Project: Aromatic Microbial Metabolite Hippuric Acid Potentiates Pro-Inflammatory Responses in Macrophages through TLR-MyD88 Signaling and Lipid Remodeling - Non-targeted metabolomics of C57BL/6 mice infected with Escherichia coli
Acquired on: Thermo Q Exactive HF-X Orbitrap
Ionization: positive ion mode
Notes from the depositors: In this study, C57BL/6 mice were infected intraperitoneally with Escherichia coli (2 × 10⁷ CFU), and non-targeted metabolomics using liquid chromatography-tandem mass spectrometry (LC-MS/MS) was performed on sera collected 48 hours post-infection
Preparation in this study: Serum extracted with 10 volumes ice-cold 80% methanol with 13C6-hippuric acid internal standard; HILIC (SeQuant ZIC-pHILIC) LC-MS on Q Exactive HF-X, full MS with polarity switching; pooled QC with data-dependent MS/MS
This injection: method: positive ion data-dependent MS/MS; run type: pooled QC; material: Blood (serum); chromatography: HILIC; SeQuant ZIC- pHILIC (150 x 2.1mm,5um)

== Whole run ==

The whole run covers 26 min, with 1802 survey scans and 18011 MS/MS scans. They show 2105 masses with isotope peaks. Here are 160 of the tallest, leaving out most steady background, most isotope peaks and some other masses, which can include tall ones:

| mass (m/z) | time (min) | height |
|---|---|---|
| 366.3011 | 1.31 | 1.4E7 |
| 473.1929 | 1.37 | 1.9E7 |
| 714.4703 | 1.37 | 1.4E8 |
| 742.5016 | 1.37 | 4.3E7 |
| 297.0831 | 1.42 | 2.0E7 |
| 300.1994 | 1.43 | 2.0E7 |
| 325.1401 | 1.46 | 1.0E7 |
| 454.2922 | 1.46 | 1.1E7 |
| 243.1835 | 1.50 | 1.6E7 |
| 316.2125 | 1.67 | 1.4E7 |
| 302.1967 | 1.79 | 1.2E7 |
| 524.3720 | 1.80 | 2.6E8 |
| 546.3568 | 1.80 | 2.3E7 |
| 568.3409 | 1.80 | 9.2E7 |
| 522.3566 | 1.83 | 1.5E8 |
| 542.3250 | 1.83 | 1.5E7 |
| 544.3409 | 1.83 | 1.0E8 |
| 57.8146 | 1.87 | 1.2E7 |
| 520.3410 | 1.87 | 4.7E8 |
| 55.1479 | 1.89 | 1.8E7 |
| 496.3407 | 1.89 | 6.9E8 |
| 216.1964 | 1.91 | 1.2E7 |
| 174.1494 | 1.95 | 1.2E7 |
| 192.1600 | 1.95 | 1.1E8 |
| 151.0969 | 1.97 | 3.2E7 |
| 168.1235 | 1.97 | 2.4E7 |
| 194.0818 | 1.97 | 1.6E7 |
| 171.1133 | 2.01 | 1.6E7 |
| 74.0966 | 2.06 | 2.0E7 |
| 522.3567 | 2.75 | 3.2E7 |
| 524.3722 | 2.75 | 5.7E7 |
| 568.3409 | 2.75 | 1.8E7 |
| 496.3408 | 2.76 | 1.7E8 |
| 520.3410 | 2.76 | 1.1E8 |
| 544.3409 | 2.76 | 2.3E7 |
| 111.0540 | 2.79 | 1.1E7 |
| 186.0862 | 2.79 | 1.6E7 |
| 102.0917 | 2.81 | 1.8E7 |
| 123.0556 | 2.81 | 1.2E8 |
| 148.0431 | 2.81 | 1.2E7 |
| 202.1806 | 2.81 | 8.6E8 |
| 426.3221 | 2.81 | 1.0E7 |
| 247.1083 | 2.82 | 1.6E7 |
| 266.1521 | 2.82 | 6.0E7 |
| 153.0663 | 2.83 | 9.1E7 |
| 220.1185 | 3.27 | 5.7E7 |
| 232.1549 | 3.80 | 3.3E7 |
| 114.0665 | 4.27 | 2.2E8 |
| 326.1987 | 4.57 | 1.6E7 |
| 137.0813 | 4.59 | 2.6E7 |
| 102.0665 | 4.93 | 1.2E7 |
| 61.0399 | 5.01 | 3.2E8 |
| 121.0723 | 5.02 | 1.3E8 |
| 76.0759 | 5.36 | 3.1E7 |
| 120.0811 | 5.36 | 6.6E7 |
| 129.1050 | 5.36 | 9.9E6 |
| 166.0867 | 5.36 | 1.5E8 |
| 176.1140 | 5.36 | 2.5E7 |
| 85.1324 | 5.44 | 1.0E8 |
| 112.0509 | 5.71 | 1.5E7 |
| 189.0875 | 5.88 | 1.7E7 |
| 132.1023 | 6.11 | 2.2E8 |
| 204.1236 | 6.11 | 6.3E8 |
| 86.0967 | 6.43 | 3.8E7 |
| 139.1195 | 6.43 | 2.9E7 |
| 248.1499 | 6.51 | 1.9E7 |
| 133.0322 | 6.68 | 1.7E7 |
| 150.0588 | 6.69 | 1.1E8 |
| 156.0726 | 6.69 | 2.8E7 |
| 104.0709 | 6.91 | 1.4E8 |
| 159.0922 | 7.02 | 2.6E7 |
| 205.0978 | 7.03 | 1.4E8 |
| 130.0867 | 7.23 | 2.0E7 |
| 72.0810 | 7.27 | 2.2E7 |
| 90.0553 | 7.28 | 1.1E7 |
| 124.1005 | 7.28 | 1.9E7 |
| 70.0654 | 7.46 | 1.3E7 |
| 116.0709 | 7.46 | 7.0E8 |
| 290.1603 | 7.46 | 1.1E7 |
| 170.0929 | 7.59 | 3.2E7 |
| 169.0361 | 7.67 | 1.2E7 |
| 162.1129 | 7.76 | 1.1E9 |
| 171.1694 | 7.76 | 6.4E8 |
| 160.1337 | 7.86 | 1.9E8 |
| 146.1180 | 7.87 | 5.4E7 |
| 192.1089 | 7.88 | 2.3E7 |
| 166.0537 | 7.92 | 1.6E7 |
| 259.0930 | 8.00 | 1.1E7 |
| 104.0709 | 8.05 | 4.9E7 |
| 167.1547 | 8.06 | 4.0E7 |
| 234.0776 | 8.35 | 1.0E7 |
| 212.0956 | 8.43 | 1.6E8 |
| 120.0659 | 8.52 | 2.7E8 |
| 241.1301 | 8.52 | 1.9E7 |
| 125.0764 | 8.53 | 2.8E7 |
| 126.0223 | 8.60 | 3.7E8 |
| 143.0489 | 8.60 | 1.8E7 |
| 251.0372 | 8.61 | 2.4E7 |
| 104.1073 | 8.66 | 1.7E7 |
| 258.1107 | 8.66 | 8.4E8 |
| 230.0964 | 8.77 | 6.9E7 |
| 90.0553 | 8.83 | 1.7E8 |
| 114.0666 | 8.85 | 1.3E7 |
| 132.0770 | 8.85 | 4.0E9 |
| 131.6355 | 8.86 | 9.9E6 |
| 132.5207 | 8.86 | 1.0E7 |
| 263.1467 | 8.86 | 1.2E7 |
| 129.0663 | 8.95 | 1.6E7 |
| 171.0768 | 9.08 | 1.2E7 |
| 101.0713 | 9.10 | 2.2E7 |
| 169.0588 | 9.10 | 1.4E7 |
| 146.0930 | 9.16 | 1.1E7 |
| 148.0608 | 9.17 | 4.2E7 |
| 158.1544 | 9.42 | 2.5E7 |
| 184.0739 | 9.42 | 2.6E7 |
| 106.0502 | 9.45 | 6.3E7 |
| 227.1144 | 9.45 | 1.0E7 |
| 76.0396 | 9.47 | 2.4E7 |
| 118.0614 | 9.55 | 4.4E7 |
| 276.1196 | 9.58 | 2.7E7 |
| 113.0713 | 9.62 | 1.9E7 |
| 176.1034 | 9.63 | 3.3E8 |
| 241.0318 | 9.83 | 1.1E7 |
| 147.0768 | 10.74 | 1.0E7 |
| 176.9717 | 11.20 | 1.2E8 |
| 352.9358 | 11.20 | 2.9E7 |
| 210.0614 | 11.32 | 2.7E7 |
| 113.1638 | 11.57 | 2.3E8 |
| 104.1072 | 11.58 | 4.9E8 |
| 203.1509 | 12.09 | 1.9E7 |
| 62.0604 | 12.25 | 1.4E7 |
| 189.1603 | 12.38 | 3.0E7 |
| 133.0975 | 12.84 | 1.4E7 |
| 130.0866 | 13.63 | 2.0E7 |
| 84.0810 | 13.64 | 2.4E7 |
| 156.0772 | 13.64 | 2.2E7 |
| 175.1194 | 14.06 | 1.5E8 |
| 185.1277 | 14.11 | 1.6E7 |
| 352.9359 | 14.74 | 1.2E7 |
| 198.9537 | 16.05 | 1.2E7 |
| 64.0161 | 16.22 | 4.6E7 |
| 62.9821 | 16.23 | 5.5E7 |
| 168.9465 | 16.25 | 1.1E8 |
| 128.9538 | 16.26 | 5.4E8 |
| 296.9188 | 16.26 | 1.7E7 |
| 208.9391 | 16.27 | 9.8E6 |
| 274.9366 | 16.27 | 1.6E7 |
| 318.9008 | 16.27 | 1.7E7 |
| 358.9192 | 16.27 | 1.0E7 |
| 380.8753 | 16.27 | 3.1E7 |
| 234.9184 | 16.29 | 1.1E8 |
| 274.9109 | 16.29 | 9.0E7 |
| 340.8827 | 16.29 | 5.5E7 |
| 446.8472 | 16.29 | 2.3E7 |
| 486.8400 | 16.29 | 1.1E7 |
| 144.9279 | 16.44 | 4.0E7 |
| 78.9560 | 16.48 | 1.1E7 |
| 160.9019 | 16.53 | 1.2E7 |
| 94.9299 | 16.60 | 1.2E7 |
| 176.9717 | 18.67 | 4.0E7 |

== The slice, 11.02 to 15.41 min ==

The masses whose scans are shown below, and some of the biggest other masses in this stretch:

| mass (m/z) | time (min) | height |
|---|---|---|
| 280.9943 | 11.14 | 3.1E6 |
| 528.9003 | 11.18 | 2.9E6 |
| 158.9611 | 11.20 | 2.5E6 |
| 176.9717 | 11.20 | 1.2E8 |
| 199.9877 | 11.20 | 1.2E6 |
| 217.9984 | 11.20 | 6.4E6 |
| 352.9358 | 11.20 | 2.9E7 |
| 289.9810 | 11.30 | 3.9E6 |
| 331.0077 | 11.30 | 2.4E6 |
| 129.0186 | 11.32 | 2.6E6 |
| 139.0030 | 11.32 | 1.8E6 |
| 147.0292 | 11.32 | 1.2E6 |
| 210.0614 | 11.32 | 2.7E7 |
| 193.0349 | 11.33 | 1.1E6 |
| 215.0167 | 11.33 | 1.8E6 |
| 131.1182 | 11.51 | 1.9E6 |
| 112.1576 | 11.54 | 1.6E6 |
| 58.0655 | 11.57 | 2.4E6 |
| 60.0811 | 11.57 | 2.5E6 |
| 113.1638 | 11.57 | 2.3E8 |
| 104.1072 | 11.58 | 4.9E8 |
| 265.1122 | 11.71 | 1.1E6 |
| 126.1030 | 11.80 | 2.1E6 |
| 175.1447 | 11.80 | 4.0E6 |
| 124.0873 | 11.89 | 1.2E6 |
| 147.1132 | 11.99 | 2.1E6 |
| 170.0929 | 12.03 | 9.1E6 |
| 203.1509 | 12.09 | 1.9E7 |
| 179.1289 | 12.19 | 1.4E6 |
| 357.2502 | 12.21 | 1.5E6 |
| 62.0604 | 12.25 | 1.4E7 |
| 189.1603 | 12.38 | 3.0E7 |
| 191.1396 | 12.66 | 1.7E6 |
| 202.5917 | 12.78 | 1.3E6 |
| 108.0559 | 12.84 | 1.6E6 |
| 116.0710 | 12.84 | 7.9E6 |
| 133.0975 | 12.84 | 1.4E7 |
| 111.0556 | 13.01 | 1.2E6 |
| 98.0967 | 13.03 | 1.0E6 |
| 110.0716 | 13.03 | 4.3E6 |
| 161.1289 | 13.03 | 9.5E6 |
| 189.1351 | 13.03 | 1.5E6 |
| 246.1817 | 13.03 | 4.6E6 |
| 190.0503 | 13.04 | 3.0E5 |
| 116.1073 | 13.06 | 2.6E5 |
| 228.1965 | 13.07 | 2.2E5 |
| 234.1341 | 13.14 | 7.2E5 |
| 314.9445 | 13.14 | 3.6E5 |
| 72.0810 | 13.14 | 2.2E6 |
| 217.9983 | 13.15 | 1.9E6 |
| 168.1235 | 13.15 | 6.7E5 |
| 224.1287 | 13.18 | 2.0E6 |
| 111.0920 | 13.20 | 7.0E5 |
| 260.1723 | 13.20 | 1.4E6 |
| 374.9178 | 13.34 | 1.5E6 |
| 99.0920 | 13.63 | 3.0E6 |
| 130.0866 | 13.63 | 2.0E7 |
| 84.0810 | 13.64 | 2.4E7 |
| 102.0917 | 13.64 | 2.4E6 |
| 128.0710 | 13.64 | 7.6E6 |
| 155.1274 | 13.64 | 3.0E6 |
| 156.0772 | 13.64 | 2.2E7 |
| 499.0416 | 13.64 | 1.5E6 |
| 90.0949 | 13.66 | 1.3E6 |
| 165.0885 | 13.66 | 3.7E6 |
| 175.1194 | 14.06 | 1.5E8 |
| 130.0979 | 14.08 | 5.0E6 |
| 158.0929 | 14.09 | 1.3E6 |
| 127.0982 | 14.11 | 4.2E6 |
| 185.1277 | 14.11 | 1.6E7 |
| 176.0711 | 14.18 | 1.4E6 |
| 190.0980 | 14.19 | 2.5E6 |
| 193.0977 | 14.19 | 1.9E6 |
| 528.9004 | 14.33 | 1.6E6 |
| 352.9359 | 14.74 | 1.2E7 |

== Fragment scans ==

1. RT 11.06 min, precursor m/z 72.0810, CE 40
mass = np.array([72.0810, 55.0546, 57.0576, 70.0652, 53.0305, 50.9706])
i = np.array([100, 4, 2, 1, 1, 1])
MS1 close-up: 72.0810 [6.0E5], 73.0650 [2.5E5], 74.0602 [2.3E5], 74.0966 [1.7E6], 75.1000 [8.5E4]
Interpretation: Ion C4H10N+, likely [M+H]+ of C4H9N; structure open.
Candidates for C4H9N [M+H]+, with the chance of each: Pyrrolidine, C1CCNC1 (0.36); N-methylprop-2-en-1-amine, C=CCNC (0.04); none of these (0.60)
Peak assignments: m/z 55.0546 C4H7+ (NH3 lost); m/z 72.0810 C4H10N+ precursor

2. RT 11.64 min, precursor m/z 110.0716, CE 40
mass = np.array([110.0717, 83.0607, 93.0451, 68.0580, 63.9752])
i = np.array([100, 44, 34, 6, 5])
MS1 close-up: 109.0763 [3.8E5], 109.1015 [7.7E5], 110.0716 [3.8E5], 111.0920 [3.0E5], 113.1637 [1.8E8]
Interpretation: The ion is C5H8N3+. Possibly formed in the source.
Peak assignments: m/z 83.0607 C4H7N2+ (HCN lost); m/z 93.0451 C5H5N2+ (NH3 lost); m/z 110.0717 C5H8N3+ precursor

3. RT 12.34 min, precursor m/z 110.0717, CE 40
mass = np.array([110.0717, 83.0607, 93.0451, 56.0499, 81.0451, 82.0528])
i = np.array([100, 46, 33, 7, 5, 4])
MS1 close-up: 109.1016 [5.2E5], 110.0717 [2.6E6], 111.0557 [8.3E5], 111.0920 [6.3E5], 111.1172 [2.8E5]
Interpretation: The ion is C5H8N3+. Possibly formed in the source.
Peak assignments: m/z 56.0499 C3H6N+ (C2H2N2 lost); m/z 81.0451 C4H5N2+ (CH3N lost); m/z 83.0607 C4H7N2+ (HCN lost); m/z 93.0451 C5H5N2+ (NH3 lost); m/z 110.0717 C5H8N3+ precursor

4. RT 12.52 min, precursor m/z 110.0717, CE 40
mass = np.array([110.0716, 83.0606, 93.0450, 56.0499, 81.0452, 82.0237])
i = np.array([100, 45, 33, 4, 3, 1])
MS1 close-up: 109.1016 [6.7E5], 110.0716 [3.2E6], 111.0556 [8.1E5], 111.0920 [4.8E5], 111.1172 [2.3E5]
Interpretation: The ion is C5H8N3+. Possibly formed in the source.
Peak assignments: m/z 56.0499 C3H6N+ (C2H2N2 lost); m/z 81.0452 C4H5N2+ (CH3N lost); m/z 83.0606 C4H7N2+ (HCN lost); m/z 93.0450 C5H5N2+ (NH3 lost); m/z 110.0716 C5H8N3+ precursor

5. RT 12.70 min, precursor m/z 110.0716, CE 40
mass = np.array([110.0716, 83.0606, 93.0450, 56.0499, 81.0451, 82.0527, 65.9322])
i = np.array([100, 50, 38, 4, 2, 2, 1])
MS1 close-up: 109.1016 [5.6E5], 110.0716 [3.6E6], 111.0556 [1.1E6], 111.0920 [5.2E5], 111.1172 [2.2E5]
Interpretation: The ion is C5H8N3+. Possibly formed in the source.
Peak assignments: m/z 56.0499 C3H6N+ (C2H2N2 lost); m/z 81.0451 C4H5N2+ (CH3N lost); m/z 83.0606 C4H7N2+ (HCN lost); m/z 93.0450 C5H5N2+ (NH3 lost); m/z 110.0716 C5H8N3+ precursor

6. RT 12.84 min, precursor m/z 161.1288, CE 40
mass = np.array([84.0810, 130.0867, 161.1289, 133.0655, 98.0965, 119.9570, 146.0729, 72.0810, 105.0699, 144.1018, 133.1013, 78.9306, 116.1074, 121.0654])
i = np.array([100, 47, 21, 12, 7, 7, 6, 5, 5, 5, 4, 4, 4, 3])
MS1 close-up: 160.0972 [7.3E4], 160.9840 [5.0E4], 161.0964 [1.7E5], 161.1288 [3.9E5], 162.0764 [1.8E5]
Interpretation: The ion is C7H17N2O2+. Likely class: Carboxylic acids and derivatives.
Peak assignments: m/z 72.0810 C4H10N+ (C3H7NO2 lost); m/z 84.0810 C5H10N+ (C2H7NO2 lost); m/z 98.0965 C6H12N+ (CH5NO2 lost); m/z 130.0867 C6H12NO2+ (CH5N lost); m/z 144.1018 C7H14NO2+ (NH3 lost); m/z 161.1289 C7H17N2O2+ precursor

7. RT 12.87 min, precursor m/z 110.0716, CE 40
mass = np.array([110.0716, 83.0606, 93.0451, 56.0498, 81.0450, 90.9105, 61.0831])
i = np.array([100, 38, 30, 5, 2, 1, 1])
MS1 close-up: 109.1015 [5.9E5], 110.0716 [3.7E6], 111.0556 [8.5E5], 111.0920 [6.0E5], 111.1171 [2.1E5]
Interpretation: The ion is C5H8N3+. Possibly formed in the source.
Peak assignments: m/z 56.0498 C3H6N+ (C2H2N2 lost); m/z 81.0450 C4H5N2+ (CH3N lost); m/z 83.0606 C4H7N2+ (HCN lost); m/z 93.0451 C5H5N2+ (NH3 lost); m/z 110.0716 C5H8N3+ precursor

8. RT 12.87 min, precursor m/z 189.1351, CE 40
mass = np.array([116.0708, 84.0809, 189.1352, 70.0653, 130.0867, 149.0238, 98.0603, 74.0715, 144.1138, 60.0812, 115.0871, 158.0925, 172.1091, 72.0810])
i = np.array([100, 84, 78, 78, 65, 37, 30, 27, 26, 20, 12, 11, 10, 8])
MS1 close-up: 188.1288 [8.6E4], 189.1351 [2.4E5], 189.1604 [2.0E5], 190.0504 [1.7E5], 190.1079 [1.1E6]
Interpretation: The ion is C7H17N4O2+. Likely class: Carboxylic acids and derivatives.
Peak assignments: m/z 60.0812 C3H10N+; m/z 70.0653 C4H8N+; m/z 72.0810 C4H10N+; m/z 84.0809 C5H10N+; m/z 98.0603 C5H8NO+ (C2H9N3O lost); m/z 115.0871 C5H11N2O+ (C2H6N2O lost); m/z 116.0708 C5H10NO2+ (C2H7N3 lost); m/z 130.0867 C6H12NO2+ (CH5N3 lost); m/z 144.1138 C6H14N3O+ (CH3NO lost); m/z 158.0925 C6H12N3O2+ (CH5N lost); m/z 172.1091 C7H14N3O2+ (NH3 lost); m/z 189.1352 C7H17N4O2+ precursor

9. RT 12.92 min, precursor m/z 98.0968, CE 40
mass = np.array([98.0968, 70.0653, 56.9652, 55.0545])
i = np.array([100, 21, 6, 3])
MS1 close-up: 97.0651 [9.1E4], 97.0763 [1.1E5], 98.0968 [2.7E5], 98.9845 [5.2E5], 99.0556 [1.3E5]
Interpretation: The ion is C6H12N+.
Peak assignments: m/z 55.0545 C4H7+ (C2H5N lost); m/z 70.0653 C4H8N+ (C2H4 lost); m/z 98.0968 C6H12N+ precursor

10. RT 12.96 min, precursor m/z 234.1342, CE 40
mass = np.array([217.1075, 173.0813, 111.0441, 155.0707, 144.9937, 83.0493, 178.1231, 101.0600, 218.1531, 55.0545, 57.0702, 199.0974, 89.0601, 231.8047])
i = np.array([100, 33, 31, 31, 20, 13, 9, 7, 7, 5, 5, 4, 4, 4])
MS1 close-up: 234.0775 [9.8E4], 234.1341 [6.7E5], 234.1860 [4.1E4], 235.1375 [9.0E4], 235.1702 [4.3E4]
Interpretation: The ion is C10H20NO5+.
Peak assignments: m/z 55.0545 C4H7+; m/z 57.0702 C4H9+; m/z 83.0493 C5H7O+; m/z 101.0600 C5H9O2+; m/z 111.0441 C6H7O2+; m/z 155.0707 C8H11O3+; m/z 173.0813 C8H13O4+ (C2H7NO lost); m/z 199.0974 C10H15O4+ (H2O + NH3 lost); m/z 217.1075 C10H17O5+ (NH3 lost)

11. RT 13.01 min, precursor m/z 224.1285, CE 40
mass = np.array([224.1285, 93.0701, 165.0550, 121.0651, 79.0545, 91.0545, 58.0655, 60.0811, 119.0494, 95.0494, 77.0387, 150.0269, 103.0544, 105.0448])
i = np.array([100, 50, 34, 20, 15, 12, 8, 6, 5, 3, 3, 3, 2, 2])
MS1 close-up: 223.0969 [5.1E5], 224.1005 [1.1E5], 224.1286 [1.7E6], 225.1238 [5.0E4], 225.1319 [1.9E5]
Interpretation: The ion is C12H18NO3+.
Candidates for C12H18NO3 [M]+, with the chance of each: tyrosine betaine, C[N+](C)(C)C(Cc1ccc(O)cc1)C(=O)O (0.10); C[N+](C)(C)CC(OC(=O)O)c1ccccc1 (in silico) (0.05); none of these (0.85)
Peak assignments: m/z 58.0655 C3H8N+; m/z 60.0811 C3H10N+; m/z 77.0387 C6H5+; m/z 79.0545 C6H7+; m/z 91.0545 C7H7+; m/z 93.0701 C7H9+; m/z 95.0494 C6H7O+; m/z 103.0544 C8H7+; m/z 119.0494 C8H7O+; m/z 121.0651 C8H9O+; m/z 165.0550 C9H9O3+ (C3H9N lost); m/z 224.1285 C12H18NO3+ precursor

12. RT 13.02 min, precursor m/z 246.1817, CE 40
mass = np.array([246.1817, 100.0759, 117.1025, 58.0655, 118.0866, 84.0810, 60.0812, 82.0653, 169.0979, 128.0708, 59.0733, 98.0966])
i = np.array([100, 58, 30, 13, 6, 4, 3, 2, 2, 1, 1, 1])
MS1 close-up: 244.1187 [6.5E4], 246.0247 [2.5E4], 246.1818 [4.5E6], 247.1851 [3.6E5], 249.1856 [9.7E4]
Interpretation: Ion C11H24N3O3+, likely [M]+ of C11H24N3O3; structure open. Likely class: Carboxylic acids and derivatives.
Candidates for C11H24N3O3 [M]+, with the chance of each: C[N+](C)(C)CC(=O)NCCCCC(N)C(=O)O (0.22); C[N+](C)(C)CC(=O)NC(CCCCN)C(=O)O (in silico) (0.12); none of these (0.66)
Peak assignments: m/z 58.0655 C3H8N+; m/z 60.0812 C3H10N+; m/z 84.0810 C5H10N+; m/z 100.0759 C5H10NO+; m/z 117.1025 C5H13N2O+; m/z 118.0866 C5H12NO2+; m/z 246.1817 C11H24N3O3+ precursor

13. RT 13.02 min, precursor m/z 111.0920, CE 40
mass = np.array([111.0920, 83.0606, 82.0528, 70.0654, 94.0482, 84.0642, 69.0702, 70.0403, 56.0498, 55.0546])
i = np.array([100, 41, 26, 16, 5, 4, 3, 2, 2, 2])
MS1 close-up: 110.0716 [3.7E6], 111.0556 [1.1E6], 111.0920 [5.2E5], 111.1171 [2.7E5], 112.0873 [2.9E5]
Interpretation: The ion is C6H11N2+.
Peak assignments: m/z 55.0546 C4H7+ (C2H4N2 lost); m/z 56.0498 C3H6N+ (C3H5N lost); m/z 69.0702 C5H9+ (CH2N2 lost); m/z 70.0654 C4H8N+ (C2H3N lost); m/z 83.0606 C4H7N2+ (C2H4 lost); m/z 111.0920 C6H11N2+ precursor

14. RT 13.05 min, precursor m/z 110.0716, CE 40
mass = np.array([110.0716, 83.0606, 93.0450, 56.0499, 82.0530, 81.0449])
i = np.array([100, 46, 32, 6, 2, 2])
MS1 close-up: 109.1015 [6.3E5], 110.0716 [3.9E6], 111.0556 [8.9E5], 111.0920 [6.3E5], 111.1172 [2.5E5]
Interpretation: The ion is C5H8N3+. Possibly formed in the source.
Peak assignments: m/z 56.0499 C3H6N+ (C2H2N2 lost); m/z 81.0449 C4H5N2+ (CH3N lost); m/z 83.0606 C4H7N2+ (HCN lost); m/z 93.0450 C5H5N2+ (NH3 lost); m/z 110.0716 C5H8N3+ precursor

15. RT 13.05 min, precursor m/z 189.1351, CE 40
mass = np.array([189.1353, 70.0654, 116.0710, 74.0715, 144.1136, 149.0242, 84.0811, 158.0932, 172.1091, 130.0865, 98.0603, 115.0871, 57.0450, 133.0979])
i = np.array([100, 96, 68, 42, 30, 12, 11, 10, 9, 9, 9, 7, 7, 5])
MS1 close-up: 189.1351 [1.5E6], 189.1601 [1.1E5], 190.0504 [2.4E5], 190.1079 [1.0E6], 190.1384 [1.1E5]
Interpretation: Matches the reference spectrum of Targinine. Formula C7H16N4O2, ion [M+H]+, structure CN=C(N)NCCCC(N)C(=O)O. Compound class: Organic acids and derivatives > Carboxylic acids and derivatives.
Peak assignments: m/z 57.0450 C2H5N2+; m/z 70.0654 C4H8N+; m/z 115.0871 C5H11N2O+ (C2H6N2O lost); m/z 116.0710 C5H10NO2+ (piece *CCCC(N)C(=O)O); m/z 133.0979 C5H13N2O2+ (piece *NCCCC(N)C(=O)O); m/z 144.1136 C6H14N3O+ (CH3NO lost); m/z 158.0932 C6H12N3O2+ (CH5N lost); m/z 172.1091 C7H14N3O2+ (NH3 lost); m/z 189.1353 C7H17N4O2+ precursor

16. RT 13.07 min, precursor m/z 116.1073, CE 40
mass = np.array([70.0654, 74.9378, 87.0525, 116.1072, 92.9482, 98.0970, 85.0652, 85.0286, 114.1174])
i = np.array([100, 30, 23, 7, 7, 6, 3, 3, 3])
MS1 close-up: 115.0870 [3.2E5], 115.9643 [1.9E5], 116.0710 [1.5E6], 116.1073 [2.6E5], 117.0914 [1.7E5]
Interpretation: The ion is C6H14NO+.
Peak assignments: m/z 70.0654 C4H8N+ (C2H6O lost); m/z 98.0970 C6H12N+ (H2O lost); m/z 116.1072 C6H14NO+ precursor

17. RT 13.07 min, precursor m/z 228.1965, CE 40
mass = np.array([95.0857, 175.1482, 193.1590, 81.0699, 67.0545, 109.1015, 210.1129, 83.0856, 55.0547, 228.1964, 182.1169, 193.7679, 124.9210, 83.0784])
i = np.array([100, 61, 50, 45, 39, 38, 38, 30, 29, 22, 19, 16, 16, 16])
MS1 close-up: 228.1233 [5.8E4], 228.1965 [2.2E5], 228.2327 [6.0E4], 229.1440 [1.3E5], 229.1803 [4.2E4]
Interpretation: Ion C13H26NO2+, likely [M+H]+ of C13H25NO2; structure open.
Peak assignments: m/z 55.0547 C4H7+; m/z 67.0545 C5H7+; m/z 81.0699 C6H9+; m/z 83.0856 C6H11+; m/z 95.0857 C7H11+; m/z 109.1015 C8H13+; m/z 175.1482 C13H19+ (2 H2O + NH3 lost); m/z 193.1590 C13H21O+ (H2O + NH3 lost); m/z 228.1964 C13H26NO2+ precursor

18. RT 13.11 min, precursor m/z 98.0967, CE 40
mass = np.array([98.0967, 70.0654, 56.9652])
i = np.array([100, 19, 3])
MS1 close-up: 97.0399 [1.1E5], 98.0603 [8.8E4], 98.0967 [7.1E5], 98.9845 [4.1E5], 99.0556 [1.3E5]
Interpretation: The ion is C6H12N+.
Peak assignments: m/z 70.0654 C4H8N+ (C2H4 lost); m/z 98.0967 C6H12N+ precursor

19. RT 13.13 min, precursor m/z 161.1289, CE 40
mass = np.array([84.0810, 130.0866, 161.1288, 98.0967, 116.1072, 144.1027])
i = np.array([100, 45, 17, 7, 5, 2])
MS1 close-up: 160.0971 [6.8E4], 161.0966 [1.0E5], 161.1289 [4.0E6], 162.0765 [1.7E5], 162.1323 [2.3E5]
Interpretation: C7H16N2O2, seen as [M+H]+. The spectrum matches N-Methyllysine, CNCCCCC(N)C(=O)O (MSI level 2). Class: Organic acids and derivatives / Carboxylic acids and derivatives.
Peak assignments: m/z 84.0810 C5H10N+ (C2H7NO2 lost); m/z 98.0967 C6H12N+ (CH5NO2 lost); m/z 116.1072 C6H14NO+ (CH3NO lost); m/z 130.0866 C6H12NO2+ (CH5N lost); m/z 144.1027 C7H14NO2+ (NH3 lost); m/z 161.1288 C7H17N2O2+ precursor

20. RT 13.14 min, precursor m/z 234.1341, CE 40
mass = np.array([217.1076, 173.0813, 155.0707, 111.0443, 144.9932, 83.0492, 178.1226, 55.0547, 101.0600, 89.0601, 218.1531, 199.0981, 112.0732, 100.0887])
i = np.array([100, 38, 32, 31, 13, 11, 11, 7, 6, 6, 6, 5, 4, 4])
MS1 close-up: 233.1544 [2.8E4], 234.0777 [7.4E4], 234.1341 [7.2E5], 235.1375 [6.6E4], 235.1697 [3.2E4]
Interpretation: The ion is C10H20NO5+.
Peak assignments: m/z 55.0547 C4H7+; m/z 83.0492 C5H7O+; m/z 89.0601 C4H9O2+; m/z 101.0600 C5H9O2+; m/z 111.0443 C6H7O2+; m/z 155.0707 C8H11O3+; m/z 173.0813 C8H13O4+ (C2H7NO lost); m/z 217.1076 C10H17O5+ (NH3 lost)

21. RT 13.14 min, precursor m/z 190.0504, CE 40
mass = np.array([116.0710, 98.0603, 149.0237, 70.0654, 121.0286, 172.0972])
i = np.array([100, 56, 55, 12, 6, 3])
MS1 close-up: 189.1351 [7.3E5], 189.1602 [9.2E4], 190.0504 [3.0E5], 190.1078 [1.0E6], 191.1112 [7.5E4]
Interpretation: Best ion formula, uncertain: C10H8NO3+. The spectrum may be mixed.

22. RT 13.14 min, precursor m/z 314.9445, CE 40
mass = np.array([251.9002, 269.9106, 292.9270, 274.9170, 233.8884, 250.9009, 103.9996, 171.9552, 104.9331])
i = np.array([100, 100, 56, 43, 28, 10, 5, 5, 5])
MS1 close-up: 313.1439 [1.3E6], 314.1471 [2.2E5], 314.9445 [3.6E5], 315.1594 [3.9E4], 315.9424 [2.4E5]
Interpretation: Reads as inorganic or metal-containing ion.

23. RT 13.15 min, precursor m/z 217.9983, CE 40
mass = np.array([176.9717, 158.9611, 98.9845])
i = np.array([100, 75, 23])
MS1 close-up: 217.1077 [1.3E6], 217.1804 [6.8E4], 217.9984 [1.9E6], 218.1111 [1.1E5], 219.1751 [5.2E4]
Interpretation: Best ion formula, uncertain: C3H10NO6P2+. Likely class: Organic phosphonic acids and derivatives.
Peak assignments: m/z 158.9611 CH5O5P2+ (C2H5NO lost); m/z 176.9717 CH7O6P2+ (C2H3N lost)

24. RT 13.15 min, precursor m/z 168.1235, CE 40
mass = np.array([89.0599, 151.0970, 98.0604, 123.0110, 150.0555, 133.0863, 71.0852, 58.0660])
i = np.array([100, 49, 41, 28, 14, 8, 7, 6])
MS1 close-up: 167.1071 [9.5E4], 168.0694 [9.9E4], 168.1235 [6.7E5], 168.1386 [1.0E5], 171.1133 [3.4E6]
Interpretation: The ion is C6H18NO4+. Likely class: Organooxygen compounds.
Peak assignments: m/z 71.0852 C5H11+; m/z 89.0599 C4H9O2+; m/z 133.0863 C6H13O3+ (H2O + NH3 lost); m/z 151.0970 C6H15O4+ (NH3 lost)

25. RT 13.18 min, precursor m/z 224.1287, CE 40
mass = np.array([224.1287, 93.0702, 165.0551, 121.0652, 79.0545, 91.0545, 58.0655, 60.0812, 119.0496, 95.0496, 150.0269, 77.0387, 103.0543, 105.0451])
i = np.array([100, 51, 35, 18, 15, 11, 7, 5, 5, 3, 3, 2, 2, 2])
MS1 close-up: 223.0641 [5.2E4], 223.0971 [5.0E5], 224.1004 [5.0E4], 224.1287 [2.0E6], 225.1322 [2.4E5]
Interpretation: The ion is C12H18NO3+.
Candidates for C12H18NO3 [M]+, with the chance of each: tyrosine betaine, C[N+](C)(C)C(Cc1ccc(O)cc1)C(=O)O (0.10); C[N+](C)(C)CC(OC(=O)O)c1ccccc1 (in silico) (0.05); none of these (0.85)
Peak assignments: m/z 58.0655 C3H8N+; m/z 60.0812 C3H10N+; m/z 77.0387 C6H5+; m/z 79.0545 C6H7+; m/z 91.0545 C7H7+; m/z 93.0702 C7H9+; m/z 95.0496 C6H7O+; m/z 119.0496 C8H7O+; m/z 121.0652 C8H9O+; m/z 165.0551 C9H9O3+ (C3H9N lost); m/z 224.1287 C12H18NO3+ precursor

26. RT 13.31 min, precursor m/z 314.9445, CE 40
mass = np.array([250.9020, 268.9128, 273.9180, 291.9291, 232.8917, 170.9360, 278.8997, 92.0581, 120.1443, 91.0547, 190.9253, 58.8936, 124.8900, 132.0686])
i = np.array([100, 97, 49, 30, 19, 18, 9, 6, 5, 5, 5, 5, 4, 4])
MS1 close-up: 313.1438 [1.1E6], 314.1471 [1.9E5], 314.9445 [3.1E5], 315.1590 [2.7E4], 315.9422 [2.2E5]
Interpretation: Reads as inorganic or metal-containing ion.

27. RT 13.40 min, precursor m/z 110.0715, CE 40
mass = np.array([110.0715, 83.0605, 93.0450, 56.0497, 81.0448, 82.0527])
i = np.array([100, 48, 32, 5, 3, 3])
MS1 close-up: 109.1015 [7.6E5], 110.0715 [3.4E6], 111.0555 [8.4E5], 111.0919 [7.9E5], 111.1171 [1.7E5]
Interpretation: The ion is C5H8N3+. Possibly formed in the source.
Peak assignments: m/z 56.0497 C3H6N+ (C2H2N2 lost); m/z 81.0448 C4H5N2+ (CH3N lost); m/z 83.0605 C4H7N2+ (HCN lost); m/z 93.0450 C5H5N2+ (NH3 lost); m/z 110.0715 C5H8N3+ precursor

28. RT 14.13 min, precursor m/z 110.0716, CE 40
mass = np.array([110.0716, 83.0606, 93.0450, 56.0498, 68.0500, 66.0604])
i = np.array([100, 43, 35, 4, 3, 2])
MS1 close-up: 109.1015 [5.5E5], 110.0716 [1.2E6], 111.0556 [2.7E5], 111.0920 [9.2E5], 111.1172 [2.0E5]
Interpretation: The ion is C5H8N3+. Possibly formed in the source.
Peak assignments: m/z 56.0498 C3H6N+ (C2H2N2 lost); m/z 68.0500 C4H6N+ (CH2N2 lost); m/z 83.0606 C4H7N2+ (HCN lost); m/z 93.0450 C5H5N2+ (NH3 lost); m/z 110.0716 C5H8N3+ precursor

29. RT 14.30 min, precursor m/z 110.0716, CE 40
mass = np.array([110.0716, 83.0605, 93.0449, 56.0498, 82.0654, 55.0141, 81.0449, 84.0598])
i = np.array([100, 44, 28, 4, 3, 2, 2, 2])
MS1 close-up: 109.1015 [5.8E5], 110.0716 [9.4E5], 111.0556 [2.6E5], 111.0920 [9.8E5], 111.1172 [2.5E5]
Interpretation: The ion is C5H8N3+. Possibly formed in the source.
Peak assignments: m/z 56.0498 C3H6N+ (C2H2N2 lost); m/z 81.0449 C4H5N2+ (CH3N lost); m/z 83.0605 C4H7N2+ (HCN lost); m/z 93.0449 C5H5N2+ (NH3 lost); m/z 110.0716 C5H8N3+ precursor

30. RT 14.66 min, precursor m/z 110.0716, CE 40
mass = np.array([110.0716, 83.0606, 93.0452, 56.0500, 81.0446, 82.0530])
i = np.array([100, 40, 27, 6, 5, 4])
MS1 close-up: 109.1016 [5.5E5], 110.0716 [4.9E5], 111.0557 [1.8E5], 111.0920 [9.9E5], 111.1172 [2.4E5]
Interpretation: The ion is C5H8N3+. Possibly formed in the source.
Peak assignments: m/z 56.0500 C3H6N+ (C2H2N2 lost); m/z 81.0446 C4H5N2+ (CH3N lost); m/z 83.0606 C4H7N2+ (HCN lost); m/z 93.0452 C5H5N2+ (NH3 lost); m/z 110.0716 C5H8N3+ precursor

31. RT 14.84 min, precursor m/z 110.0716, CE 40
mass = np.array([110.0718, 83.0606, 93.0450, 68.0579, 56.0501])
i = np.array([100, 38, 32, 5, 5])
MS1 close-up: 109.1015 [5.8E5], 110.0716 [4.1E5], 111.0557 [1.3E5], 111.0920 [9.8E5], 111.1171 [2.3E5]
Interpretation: Ion C5H8N3+, likely [M+H]+ of C5H7N3; structure open.
Peak assignments: m/z 56.0501 C3H6N+ (C2H2N2 lost); m/z 83.0606 C4H7N2+ (HCN lost); m/z 93.0450 C5H5N2+ (NH3 lost); m/z 110.0718 C5H8N3+ precursor

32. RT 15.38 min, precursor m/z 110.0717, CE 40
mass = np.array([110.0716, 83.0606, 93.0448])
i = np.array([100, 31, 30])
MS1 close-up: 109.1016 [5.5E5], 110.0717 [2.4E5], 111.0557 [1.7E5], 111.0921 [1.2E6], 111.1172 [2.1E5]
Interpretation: Ion C5H8N3+, likely [M+H]+ of C5H7N3; structure open.
Peak assignments: m/z 83.0606 C4H7N2+ (HCN lost); m/z 93.0448 C5H5N2+ (NH3 lost); m/z 110.0716 C5H8N3+ precursor

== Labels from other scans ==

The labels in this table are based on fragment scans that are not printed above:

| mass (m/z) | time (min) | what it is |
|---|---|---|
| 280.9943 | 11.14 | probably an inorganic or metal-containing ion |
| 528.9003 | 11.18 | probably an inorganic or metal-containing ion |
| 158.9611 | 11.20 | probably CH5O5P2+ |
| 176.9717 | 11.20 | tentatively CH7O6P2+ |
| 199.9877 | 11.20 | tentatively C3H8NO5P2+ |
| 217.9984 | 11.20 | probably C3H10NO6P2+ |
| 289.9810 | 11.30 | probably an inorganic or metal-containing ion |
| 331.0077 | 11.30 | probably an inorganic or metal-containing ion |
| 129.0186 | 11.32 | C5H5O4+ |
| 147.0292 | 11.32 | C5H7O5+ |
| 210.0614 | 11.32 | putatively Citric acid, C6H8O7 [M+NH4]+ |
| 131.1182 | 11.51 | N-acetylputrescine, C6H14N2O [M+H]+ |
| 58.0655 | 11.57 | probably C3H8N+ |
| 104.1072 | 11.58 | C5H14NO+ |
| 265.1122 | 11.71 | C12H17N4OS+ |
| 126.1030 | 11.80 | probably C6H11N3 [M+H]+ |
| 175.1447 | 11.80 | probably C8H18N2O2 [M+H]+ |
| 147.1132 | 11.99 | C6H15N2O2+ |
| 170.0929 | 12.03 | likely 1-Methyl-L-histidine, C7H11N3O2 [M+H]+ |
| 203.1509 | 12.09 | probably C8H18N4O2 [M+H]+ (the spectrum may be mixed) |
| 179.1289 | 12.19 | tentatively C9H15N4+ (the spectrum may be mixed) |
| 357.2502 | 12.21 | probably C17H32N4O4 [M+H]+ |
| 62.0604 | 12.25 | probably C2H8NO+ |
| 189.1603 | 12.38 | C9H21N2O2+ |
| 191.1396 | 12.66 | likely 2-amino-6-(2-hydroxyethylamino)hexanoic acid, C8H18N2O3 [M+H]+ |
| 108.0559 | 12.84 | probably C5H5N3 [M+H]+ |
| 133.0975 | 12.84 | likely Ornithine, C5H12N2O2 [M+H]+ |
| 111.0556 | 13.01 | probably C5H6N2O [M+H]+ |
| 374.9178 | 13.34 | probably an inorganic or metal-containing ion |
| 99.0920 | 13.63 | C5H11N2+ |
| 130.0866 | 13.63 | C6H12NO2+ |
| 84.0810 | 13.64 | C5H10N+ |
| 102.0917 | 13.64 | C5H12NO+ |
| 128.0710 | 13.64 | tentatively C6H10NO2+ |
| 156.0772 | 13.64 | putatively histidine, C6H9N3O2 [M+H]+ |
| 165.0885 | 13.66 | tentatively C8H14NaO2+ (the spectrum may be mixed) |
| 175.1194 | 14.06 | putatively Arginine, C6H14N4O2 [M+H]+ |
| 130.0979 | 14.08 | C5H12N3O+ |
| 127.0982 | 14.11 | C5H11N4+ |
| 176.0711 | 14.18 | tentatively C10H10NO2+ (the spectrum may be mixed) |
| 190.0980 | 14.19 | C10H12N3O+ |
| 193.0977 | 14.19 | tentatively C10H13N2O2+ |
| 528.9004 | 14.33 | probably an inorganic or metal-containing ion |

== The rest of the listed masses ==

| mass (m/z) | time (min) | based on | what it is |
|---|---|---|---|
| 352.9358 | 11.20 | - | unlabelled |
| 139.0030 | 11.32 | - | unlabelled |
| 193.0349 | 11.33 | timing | probably [M+H]+ of the molecule that gives 210.0614 (putatively Citric acid) |
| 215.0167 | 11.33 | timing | probably [M+Na]+ of the molecule that gives 210.0614 (putatively Citric acid) |
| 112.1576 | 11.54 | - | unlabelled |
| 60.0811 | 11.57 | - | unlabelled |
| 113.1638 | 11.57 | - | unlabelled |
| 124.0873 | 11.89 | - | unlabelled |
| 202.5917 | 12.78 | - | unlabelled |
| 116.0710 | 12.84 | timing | probably [M+H-NH3]+ of the molecule that gives 133.0975 (likely Ornithine) |
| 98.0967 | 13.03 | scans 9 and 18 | C6H12N+ |
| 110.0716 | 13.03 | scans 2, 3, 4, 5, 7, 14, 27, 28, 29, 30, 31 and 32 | probably C5H7N3 [M+H]+ |
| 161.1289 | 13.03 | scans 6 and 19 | putatively N-Methyllysine, C7H16N2O2 [M+H]+ |
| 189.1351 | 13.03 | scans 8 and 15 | putatively Targinine, C7H16N4O2 [M+H]+ |
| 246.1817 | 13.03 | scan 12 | probably C11H24N3O3 [M]+ |
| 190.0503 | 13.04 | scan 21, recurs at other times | tentatively C10H8NO3+ (the spectrum may be mixed) (perhaps background, or a peak's tail) |
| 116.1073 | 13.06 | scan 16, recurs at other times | C6H14NO+ (perhaps background, or a peak's tail) |
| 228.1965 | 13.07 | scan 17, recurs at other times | probably C13H25NO2 [M+H]+ (perhaps background, or a peak's tail) |
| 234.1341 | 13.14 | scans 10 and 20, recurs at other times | C10H20NO5+ (perhaps background, or a peak's tail) |
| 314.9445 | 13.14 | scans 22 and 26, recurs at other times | probably an inorganic or metal-containing ion (perhaps background, or a peak's tail) |
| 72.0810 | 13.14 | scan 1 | probably C4H9N [M+H]+ |
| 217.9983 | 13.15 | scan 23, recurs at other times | tentatively C3H10NO6P2+ (perhaps background, or a peak's tail) |
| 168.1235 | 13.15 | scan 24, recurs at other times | C6H18NO4+ (perhaps background, or a peak's tail) |
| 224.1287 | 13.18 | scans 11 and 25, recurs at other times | C12H18NO3+ (perhaps background, or a peak's tail) |
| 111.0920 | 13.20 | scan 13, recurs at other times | C6H11N2+ (perhaps background, or a peak's tail) |
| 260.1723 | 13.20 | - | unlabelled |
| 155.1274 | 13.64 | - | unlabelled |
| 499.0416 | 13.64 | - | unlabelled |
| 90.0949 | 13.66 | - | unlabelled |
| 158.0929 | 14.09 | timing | probably [M+H-NH3]+ of the molecule that gives 175.1194 (putatively Arginine) |
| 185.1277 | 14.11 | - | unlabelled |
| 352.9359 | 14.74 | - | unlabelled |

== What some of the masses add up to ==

- At 11.32 min, 3 masses probably come from one molecule, putatively Citric acid (C6H8O7): 210.0614 [M+NH4]+, 193.0349 [M+H]+ and 215.0167 [M+Na]+.
- At 12.84 min, 2 masses probably come from one molecule, likely Ornithine (C5H12N2O2): 133.0975 [M+H]+ and 116.0710 [M+H-NH3]+.
- At 14.06 min, 2 masses probably come from one molecule, putatively Arginine (C6H14N4O2): 175.1194 [M+H]+ and 158.0929 [M+H-NH3]+.